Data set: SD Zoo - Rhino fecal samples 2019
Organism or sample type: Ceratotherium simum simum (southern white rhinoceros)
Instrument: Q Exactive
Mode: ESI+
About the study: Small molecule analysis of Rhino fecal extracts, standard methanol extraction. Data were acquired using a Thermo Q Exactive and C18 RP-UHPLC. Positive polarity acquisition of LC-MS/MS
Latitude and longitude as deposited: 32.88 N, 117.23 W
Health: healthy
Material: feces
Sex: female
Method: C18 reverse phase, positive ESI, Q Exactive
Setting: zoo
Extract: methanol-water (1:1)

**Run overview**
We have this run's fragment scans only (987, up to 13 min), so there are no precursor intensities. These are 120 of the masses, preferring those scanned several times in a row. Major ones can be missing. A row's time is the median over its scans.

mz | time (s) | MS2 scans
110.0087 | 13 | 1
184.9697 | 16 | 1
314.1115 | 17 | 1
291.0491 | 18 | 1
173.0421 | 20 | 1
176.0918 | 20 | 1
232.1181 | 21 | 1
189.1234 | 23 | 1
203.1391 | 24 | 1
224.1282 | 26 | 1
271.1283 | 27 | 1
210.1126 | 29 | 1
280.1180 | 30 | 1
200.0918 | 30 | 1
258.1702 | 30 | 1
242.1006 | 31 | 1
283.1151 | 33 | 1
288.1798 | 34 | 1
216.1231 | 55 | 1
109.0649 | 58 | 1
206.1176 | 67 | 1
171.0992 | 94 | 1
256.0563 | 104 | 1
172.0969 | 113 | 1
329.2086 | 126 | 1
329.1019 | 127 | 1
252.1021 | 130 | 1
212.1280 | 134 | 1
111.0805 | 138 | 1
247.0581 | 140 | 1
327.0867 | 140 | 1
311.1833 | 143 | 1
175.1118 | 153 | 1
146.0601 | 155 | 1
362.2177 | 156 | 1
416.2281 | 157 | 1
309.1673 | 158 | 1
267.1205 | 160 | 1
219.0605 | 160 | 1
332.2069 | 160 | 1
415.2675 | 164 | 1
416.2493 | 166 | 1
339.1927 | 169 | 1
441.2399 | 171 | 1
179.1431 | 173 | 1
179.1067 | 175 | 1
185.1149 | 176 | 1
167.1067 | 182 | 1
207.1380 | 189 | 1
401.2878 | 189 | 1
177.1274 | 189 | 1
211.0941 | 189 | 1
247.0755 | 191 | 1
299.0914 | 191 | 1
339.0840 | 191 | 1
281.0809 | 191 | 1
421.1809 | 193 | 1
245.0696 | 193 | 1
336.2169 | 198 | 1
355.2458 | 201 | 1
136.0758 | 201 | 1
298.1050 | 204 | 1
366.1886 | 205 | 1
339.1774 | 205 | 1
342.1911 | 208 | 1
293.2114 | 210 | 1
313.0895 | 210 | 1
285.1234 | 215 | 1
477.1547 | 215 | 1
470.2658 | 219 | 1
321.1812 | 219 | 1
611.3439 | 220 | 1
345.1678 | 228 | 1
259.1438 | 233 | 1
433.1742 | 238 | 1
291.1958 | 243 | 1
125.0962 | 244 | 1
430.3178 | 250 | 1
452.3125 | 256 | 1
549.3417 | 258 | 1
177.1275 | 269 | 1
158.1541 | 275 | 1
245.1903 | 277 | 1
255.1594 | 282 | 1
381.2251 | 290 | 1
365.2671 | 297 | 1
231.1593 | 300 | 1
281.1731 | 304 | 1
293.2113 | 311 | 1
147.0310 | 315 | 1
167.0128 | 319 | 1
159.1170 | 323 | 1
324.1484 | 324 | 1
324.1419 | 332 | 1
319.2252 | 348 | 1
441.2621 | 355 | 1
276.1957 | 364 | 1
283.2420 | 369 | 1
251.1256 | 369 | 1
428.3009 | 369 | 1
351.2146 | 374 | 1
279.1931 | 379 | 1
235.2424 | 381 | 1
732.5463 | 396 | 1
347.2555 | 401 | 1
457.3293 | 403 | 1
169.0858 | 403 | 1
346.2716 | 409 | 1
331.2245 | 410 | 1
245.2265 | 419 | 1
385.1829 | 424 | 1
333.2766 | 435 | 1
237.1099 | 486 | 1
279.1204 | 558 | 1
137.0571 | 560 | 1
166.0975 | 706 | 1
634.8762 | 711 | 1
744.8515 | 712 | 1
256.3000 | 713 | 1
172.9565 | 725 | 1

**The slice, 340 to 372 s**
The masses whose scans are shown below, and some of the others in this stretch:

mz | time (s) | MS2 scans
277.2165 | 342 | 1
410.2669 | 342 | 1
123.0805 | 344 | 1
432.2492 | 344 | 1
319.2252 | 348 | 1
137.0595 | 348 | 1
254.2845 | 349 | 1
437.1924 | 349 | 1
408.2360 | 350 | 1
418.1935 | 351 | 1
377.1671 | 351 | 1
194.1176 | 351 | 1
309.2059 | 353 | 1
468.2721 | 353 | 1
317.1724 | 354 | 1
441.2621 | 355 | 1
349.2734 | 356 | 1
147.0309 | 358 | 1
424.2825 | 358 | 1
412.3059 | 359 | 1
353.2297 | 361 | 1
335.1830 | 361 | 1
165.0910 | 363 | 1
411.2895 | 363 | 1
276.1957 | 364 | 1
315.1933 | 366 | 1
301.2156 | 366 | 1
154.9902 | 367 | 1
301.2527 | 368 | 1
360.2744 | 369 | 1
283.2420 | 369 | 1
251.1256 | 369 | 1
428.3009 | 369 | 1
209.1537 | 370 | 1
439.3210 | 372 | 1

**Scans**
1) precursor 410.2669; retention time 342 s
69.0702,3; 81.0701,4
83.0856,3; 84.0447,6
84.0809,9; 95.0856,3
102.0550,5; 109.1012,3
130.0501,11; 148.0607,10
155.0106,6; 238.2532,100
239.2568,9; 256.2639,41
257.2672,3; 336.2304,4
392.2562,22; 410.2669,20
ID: Lipid LPE O-14:1 (C19H40NO6P, [M+H]+); chains and positions are not fixed. (p = 0.93).
Fragment ions: 84.0447 C4H6NO+; 84.0809 C5H10N+; 102.0550 C4H8NO2+; 130.0501 C5H8NO3+; 155.0106 C3H8O5P+; 238.2532 C16H32N+ (loss of C3H9O6P); 256.2639 C16H34NO+ (loss of C3H7O5P); 392.2562 C19H39NO5P+ (loss of H2O); 410.2669 C19H41NO6P+ precursor

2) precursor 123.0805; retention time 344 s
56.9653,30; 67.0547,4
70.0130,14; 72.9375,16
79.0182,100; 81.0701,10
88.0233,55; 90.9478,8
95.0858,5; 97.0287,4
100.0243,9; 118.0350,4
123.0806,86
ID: Likely formula C8H10O ([M+H]+, ion C8H11O+).

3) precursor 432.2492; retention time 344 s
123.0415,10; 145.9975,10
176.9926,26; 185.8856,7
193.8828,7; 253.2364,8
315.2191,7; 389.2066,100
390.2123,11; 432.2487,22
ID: Comes out with scan 1, and together they fit one molecule, C19H40NO6P, as [M+H]+ there and [M+Na]+ here. Likely the lipid LPE O-14:1 (C19H40NO6P, [M+Na]+). (p = 0.86).
Fragment ions: 123.0415 C5H8NaO2+; 145.9975 C2H6NNaO3P+; 176.9926 C3H7NaO5P+; 389.2066 C17H35NaO6P+ (loss of C2H5N); 432.2487 C19H40NNaO6P+ precursor

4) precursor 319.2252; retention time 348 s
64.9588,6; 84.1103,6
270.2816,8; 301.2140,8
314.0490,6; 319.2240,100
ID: Best ion formula, uncertain: C18H32NaO3+. This scan alone may not settle the call.

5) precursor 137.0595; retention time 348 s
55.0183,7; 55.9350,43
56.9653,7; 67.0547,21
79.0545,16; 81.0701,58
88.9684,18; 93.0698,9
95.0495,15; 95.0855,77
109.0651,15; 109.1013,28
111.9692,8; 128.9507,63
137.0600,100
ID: The ion is C8H9O2+.

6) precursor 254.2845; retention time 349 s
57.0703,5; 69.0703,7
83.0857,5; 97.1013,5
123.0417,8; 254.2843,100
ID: The ion is C17H36N+. (p = 1.00).
Fragment ions: 57.0703 C4H9+ (loss of C13H27N); 69.0703 C5H9+ (loss of C12H27N); 83.0857 C6H11+ (loss of C11H25N); 97.1013 C7H13+ (loss of C10H23N); 254.2843 C17H36N+ precursor

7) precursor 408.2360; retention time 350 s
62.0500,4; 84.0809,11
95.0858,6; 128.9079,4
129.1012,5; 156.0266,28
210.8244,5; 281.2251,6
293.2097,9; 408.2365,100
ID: Best ion formula, uncertain: C20H35NNaO6+. (p = 0.71).
Fragment ions: 84.0809 C5H10N+; 95.0858 C7H11+; 156.0266 C4H7NNaO4+; 293.2097 C16H30NaO3+ (loss of C4H5NO3); 408.2365 C20H35NNaO6+ precursor

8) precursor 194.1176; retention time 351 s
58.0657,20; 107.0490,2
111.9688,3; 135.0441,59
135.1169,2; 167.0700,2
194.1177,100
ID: [M]+ of C11H16NO2; best candidate, uncertain: (4-carboxyphenyl)methyl-trimethylazanium, C[N+](C)(C)Cc1ccc(C(=O)O)cc1. (p = 0.57).
Possible structures for C11H16NO2 [M]+ (probability): 0.57 (4-carboxyphenyl)methyl-trimethylazanium, C[N+](C)(C)Cc1ccc(C(=O)O)cc1; 0.06 (3-carboxyphenyl)methyl-trimethylazanium, C[N+](C)(C)Cc1cccc(C(=O)O)c1; 0.37 not listed
Fragment ions: 58.0657 C3H8N+ (loss of C8H8O2); 107.0490 C7H7O+ (loss of C4H9NO); 135.0441 C8H7O2+ (loss of C3H9N); 194.1177 C11H16NO2+ precursor

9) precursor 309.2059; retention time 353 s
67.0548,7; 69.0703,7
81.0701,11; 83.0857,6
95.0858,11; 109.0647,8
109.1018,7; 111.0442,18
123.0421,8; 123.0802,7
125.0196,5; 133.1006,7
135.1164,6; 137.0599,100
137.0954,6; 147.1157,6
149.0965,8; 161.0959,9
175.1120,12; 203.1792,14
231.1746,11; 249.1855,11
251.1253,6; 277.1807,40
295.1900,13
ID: Likely formula C18H28O4 ([M+H]+, ion C18H29O4+). (p = 0.77).
Fragment ions: 67.0548 C5H7+; 69.0703 C5H9+; 81.0701 C6H9+; 83.0857 C6H11+; 95.0858 C7H11+; 109.0647 C7H9O+; 109.1018 C8H13+; 111.0442 C6H7O2+ (loss of C12H22O2); 123.0802 C8H11O+ (loss of C10H18O3); 133.1006 C10H13+ (loss of C8H16O4); 135.1164 C10H15+ (loss of C8H14O4); 137.0599 C8H9O2+ (loss of C10H20O2); 137.0954 C9H13O+ (loss of C9H16O3); 149.0965 C10H13O+ (loss of C8H16O3); 161.0959 C11H13O+ (loss of C7H16O3); 175.1120 C12H15O+ (loss of C6H14O3); 203.1792 C15H23+ (loss of C3H6O4); 231.1746 C16H23O+ (loss of C2H6O3); 249.1855 C16H25O2+ (loss of C2H4O2); 277.1807 C17H25O3+ (loss of CH4O); 295.1900 C17H27O4+ (loss of CH2)

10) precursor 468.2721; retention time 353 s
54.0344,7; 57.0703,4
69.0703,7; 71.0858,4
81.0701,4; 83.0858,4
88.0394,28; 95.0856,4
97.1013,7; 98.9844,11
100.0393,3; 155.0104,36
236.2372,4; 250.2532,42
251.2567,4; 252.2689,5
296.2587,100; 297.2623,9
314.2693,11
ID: A weak lead: LPS O-15:1, C21H42NO8P, [M+H]+. (p = 0.90).
Fragment ions: 54.0344 C3H4N+; 57.0703 C4H9+; 69.0703 C5H9+; 81.0701 C6H9+; 83.0858 C6H11+; 88.0394 C3H6NO2+; 95.0856 C7H11+; 97.1013 C7H13+; 98.9844 H4O4P+; 155.0104 C3H8O5P+; 250.2532 C17H32N+; 252.2689 C17H34N+; 296.2587 C18H34NO2+ (loss of C3H9O6P); 314.2693 C18H36NO3+ (loss of C3H7O5P)

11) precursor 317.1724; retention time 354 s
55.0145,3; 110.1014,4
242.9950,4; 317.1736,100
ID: Best ion formula, uncertain: C17H26NaO4+. This ion alone may not settle the call.

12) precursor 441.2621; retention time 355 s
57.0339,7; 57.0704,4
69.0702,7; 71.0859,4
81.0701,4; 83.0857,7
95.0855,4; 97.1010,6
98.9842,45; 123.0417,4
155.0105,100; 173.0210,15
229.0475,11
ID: A weak lead: LPG O-14:1, C20H41O8P, [M+H]+. (p = 0.63).
Fragment ions: 57.0339 C3H5O+; 69.0702 C5H9+; 71.0859 C5H11+; 83.0857 C6H11+; 95.0855 C7H11+; 97.1010 C7H13+; 98.9842 H4O4P+; 155.0105 C3H8O5P+; 173.0210 C3H10O6P+; 229.0475 C6H14O7P+

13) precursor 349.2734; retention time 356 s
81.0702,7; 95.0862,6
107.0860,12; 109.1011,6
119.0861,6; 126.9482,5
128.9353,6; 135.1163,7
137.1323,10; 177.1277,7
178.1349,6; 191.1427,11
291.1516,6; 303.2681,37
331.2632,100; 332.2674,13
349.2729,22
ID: The ion is C22H37O3+. (p = 1.00).
Fragment ions: 81.0702 C6H9+; 95.0862 C7H11+; 107.0860 C8H11+; 109.1011 C8H13+; 119.0861 C9H11+; 135.1163 C10H15+; 137.1323 C10H17+; 177.1277 C12H17O+ (loss of C10H20O2); 191.1427 C13H19O+ (loss of C9H18O2); 303.2681 C21H35O+ (loss of CH2O2); 331.2632 C22H35O2+ (loss of H2O); 349.2729 C22H37O3+ precursor

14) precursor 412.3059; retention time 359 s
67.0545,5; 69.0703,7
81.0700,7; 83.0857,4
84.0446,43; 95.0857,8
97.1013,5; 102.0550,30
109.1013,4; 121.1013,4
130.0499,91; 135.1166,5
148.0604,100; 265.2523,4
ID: A weak lead: FA 18:1 amide of glutamic acid, C23H41NO5, [M+H]+. (p = 0.52).
Fragment ions: 67.0545 C5H7+; 69.0703 C5H9+; 81.0700 C6H9+; 84.0446 C4H6NO+; 95.0857 C7H11+; 97.1013 C7H13+; 102.0550 C4H8NO2+; 109.1013 C8H13+; 130.0499 C5H8NO3+; 135.1166 C10H15+; 148.0604 C5H10NO4+; 265.2523 C18H33O+ (loss of C5H9NO4)

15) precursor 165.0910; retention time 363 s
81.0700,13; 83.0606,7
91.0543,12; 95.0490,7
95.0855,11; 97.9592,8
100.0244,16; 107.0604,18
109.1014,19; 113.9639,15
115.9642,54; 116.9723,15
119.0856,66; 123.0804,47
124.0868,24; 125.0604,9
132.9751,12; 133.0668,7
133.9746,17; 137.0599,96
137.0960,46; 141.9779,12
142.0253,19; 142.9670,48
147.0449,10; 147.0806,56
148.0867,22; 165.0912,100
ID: Likely formula C10H12O2 ([M+H]+, ion C10H13O2+). (p = 0.78).
Possible structures for C10H12O2 [M+H]+ (probability): 0.25 Thymoquinone, CC1=CC(=O)C(C(C)C)=CC1=O; 0.09 3-methyl-6-propan-2-ylcyclohexa-3,5-diene-1,2-dione, CC1=CC=C(C(C)C)C(=O)C1=O; 0.07 2-methyl-6-propan-2-ylcyclohexa-2,5-diene-1,4-dione, CC1=CC(=O)C=C(C(C)C)C1=O; 0.05 2-ethylidene-4-propan-2-ylcyclopent-4-ene-1,3-dione, CC=C1C(=O)C=C(C(C)C)C1=O; 0.04 2,6-dimethyl-2,3-dihydro-1-benzofuran-4-ol, Cc1cc(O)c2c(c1)OC(C)C2; 0.50 not listed
Fragment ions: 81.0700 C6H9+ (loss of C4H4O2); 91.0543 C7H7+ (loss of C3H6O2); 95.0490 C6H7O+ (loss of C4H6O); 95.0855 C7H11+ (loss of C3H2O2); 109.1014 C8H13+ (loss of C2O2); 119.0856 C9H11+ (loss of CH2O2); 123.0804 C8H11O+ (loss of C2H2O); 125.0604 C7H9O2+ (loss of C3H4); 137.0599 C8H9O2+ (loss of C2H4); 137.0960 C9H13O+ (loss of CO); 147.0806 C10H11O+ (loss of H2O); 165.0912 C10H13O2+ precursor

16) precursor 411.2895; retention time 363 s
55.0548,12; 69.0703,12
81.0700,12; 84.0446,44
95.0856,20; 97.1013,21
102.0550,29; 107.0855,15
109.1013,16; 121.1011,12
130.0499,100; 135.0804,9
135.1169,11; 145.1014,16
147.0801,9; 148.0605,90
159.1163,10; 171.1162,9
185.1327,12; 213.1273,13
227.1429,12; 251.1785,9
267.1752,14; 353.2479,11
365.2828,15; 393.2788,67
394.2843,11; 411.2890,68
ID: The ion is C27H39O3+. This scan alone may not settle the call.

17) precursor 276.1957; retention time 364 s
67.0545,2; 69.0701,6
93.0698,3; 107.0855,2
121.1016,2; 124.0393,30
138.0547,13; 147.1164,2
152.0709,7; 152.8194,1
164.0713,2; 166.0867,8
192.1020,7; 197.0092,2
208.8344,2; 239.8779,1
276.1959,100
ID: Likely formula C17H25NO2 ([M+H]+, ion C17H26NO2+). (p = 0.90).
Possible structures for C17H25NO2 [M+H]+ (probability): 0.20 CCC1Oc2cc[nH]c(=O)c2C2C(C)CC(C)CC12C; 0.09 CC1CC(C)C2c3c(ccn(O)c3=O)CC(C)C2(C)C1; 0.71 not listed
Fragment ions: 67.0545 C5H7+; 69.0701 C5H9+; 93.0698 C7H9+ (loss of C10H17NO2); 107.0855 C8H11+ (loss of C9H15NO2); 121.1016 C9H13+ (loss of C8H13NO2); 124.0393 C6H6NO2+ (loss of C11H20); 138.0547 C7H8NO2+ (loss of C10H18); 147.1164 C11H15+ (loss of C6H11NO2); 152.0709 C8H10NO2+ (loss of C9H16); 164.0713 C9H10NO2+ (loss of C8H16); 166.0867 C9H12NO2+ (loss of C8H14); 192.1020 C11H14NO2+ (loss of C6H12); 276.1959 C17H26NO2+ precursor

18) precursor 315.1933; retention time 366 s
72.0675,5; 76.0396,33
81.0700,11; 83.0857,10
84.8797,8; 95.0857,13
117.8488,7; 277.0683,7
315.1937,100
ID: The ion is C18H28NaO3+. This ion alone may not settle the call.

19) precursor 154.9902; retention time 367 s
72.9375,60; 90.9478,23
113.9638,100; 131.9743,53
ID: Likely inorganic or metal-containing ion. (p = 0.80)

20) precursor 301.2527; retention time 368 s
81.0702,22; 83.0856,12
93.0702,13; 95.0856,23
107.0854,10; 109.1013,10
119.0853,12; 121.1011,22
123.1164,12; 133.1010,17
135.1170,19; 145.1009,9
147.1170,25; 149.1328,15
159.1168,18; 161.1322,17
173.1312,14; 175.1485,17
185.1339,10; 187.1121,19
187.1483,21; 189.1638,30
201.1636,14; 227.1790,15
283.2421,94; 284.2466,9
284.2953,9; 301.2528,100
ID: The ion is C21H33O+. (p = 1.00). Likely class: Steroids and steroid derivatives.
Fragment ions: 81.0702 C6H9+; 83.0856 C6H11+; 93.0702 C7H9+; 95.0856 C7H11+; 107.0854 C8H11+ (loss of C13H22O); 109.1013 C8H13+ (loss of C13H20O); 119.0853 C9H11+ (loss of C12H22O); 121.1011 C9H13+ (loss of C12H20O); 123.1164 C9H15+ (loss of C12H18O); 133.1010 C10H13+ (loss of C11H20O); 135.1170 C10H15+ (loss of C11H18O); 145.1009 C11H13+ (loss of C10H20O); 147.1170 C11H15+ (loss of C10H18O); 149.1328 C11H17+ (loss of C10H16O); 159.1168 C12H15+ (loss of C9H18O); 161.1322 C12H17+ (loss of C9H16O); 175.1485 C13H19+ (loss of C8H14O); 187.1121 C13H15O+ (loss of C8H18); 187.1483 C14H19+ (loss of C7H14O); 189.1638 C14H21+ (loss of C7H12O); 201.1636 C15H21+ (loss of C6H12O); 227.1790 C17H23+ (loss of C4H10O); 283.2421 C21H31+ (loss of H2O); 301.2528 C21H33O+ precursor

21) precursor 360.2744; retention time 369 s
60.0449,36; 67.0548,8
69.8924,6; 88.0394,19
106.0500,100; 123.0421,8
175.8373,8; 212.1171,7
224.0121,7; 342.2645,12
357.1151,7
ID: Likely formula C19H37NO5 ([M+H]+, ion C19H38NO5+). (p = 0.95).
Possible structures for C19H37NO5 [M+H]+ (probability): 0.10 O=C(CCCCCCCCCCCCCCCO)NC(CO)C(=O)O (in silico); 0.04 3-hydroxyhexadecanoyl serine, CCCCCCCCCCCCCC(O)CC(=O)NC(CO)C(=O)O (in silico); 0.86 not listed
Fragment ions: 60.0449 C2H6NO+; 67.0548 C5H7+; 88.0394 C3H6NO2+; 106.0500 C3H8NO3+; 342.2645 C19H36NO4+ (loss of H2O)

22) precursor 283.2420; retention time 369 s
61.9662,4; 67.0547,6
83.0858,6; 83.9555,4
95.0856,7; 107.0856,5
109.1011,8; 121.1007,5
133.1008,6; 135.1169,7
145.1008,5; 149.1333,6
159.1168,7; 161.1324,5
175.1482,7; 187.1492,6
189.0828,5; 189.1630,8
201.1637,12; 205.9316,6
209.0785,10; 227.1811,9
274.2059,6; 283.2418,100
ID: Best ion formula, uncertain: C21H31+. (p = 0.55).
Possible structures (probability): 0.10 C=CC1CCC2C3CCC4=C=CCCC4(C)C3CCC12C as [M+H]+; 0.06 Allylestrenol, C=CCC1(O)CCC2C3CCC4=CCCCC4C3CCC21C as [M+H-H2O]+; 0.06 CC=C1CCC2C3CC=C4CCC=CC4(C)C3CCC12C as [M+H]+; 0.03 C=C(C)C1CCC2(C)C(=C(C)C=C3CCC4CCC32C4)C1 as [M+H]+; 0.75 not listed
Fragment ions: 67.0547 C5H7+; 83.0858 C6H11+; 95.0856 C7H11+ (loss of C14H20); 107.0856 C8H11+ (loss of C13H20); 109.1011 C8H13+ (loss of C13H18); 121.1007 C9H13+ (loss of C12H18); 133.1008 C10H13+ (loss of C11H18); 135.1169 C10H15+ (loss of C11H16); 145.1008 C11H13+ (loss of C10H18); 149.1333 C11H17+ (loss of C10H14); 159.1168 C12H15+ (loss of C9H16); 161.1324 C12H17+ (loss of C9H14); 175.1482 C13H19+ (loss of C8H12); 187.1492 C14H19+ (loss of C7H12); 201.1637 C15H21+ (loss of C6H10); 283.2418 C21H31+ precursor

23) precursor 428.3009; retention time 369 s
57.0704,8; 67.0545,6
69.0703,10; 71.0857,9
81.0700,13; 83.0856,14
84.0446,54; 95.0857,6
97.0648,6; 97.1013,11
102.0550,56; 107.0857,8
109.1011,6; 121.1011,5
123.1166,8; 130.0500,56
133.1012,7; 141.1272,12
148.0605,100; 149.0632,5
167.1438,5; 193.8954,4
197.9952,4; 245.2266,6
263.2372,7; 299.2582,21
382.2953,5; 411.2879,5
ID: Likely formula C23H41NO6 ([M+H]+, ion C23H42NO6+). (p = 0.92).
Fragment ions: 57.0704 C4H9+; 67.0545 C5H7+; 69.0703 C5H9+; 71.0857 C5H11+; 81.0700 C6H9+; 83.0856 C6H11+; 84.0446 C4H6NO+; 95.0857 C7H11+; 97.0648 C6H9O+; 97.1013 C7H13+; 102.0550 C4H8NO2+; 107.0857 C8H11+; 109.1011 C8H13+; 121.1011 C9H13+; 123.1166 C9H15+; 130.0500 C5H8NO3+; 133.1012 C10H13+; 141.1272 C9H17O+; 148.0605 C5H10NO4+; 167.1438 C11H19O+; 245.2266 C18H29+ (loss of C5H13NO6); 263.2372 C18H31O+ (loss of C5H11NO5); 299.2582 C18H35O3+ (loss of C5H7NO3); 382.2953 C22H40NO4+ (loss of CH2O2)

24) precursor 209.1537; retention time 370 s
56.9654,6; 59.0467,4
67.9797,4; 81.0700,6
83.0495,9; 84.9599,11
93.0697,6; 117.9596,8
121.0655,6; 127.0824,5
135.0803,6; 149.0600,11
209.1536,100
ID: Best ion formula, uncertain: C13H21O2+.

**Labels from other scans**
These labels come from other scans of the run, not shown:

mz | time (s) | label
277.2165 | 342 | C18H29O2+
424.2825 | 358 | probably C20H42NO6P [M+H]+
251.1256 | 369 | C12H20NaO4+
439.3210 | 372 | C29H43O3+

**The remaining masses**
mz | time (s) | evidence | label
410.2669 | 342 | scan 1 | LPE O-14:1, C19H40NO6P [M+H]+
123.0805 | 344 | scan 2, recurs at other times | probably C8H10O [M+H]+ (perhaps background, or a peak's tail)
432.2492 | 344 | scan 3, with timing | probably [M+Na]+ of the molecule that gives 410.2669 (LPE O-14:1)
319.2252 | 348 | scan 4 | tentatively C18H32NaO3+
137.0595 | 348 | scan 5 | probably C8H9O2+
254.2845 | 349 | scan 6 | C17H36N+
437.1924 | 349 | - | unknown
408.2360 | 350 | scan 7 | tentatively C20H35NNaO6+
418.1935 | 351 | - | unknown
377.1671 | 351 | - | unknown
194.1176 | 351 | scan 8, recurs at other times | tentatively (4-carboxyphenyl)methyl-trimethylazanium, C11H16NO2 [M]+, usually a lab contaminant (perhaps background, or a peak's tail)
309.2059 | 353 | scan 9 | probably C18H28O4 [M+H]+
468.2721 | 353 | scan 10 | tentatively LPS O-15:1, C21H42NO8P [M+H]+
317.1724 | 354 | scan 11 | tentatively C17H26NaO4+
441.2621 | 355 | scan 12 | tentatively LPG O-14:1, C20H41O8P [M+H]+
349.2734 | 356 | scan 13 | C22H37O3+
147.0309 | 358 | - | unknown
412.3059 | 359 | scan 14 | tentatively FA 18:1 amide of glutamic acid, C23H41NO5 [M+H]+
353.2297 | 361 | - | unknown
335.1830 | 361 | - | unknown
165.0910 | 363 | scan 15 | probably C10H12O2 [M+H]+
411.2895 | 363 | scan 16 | probably C27H39O3+
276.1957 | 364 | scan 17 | probably C17H25NO2 [M+H]+
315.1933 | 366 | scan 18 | probably C18H28NaO3+
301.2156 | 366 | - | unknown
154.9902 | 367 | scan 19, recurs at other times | probably an inorganic or metal-containing ion (perhaps background, or a peak's tail)
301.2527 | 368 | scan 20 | C21H33O+
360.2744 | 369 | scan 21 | probably C19H37NO5 [M+H]+
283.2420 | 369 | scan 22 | tentatively C21H31+
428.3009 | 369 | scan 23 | probably C23H41NO6 [M+H]+
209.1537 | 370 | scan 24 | tentatively C13H21O2+

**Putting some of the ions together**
- At 342 s, 2 masses probably come from one molecule, LPE O-14:1 (C19H40NO6P): 410.2669 [M+H]+ and 432.2492 [M+Na]+.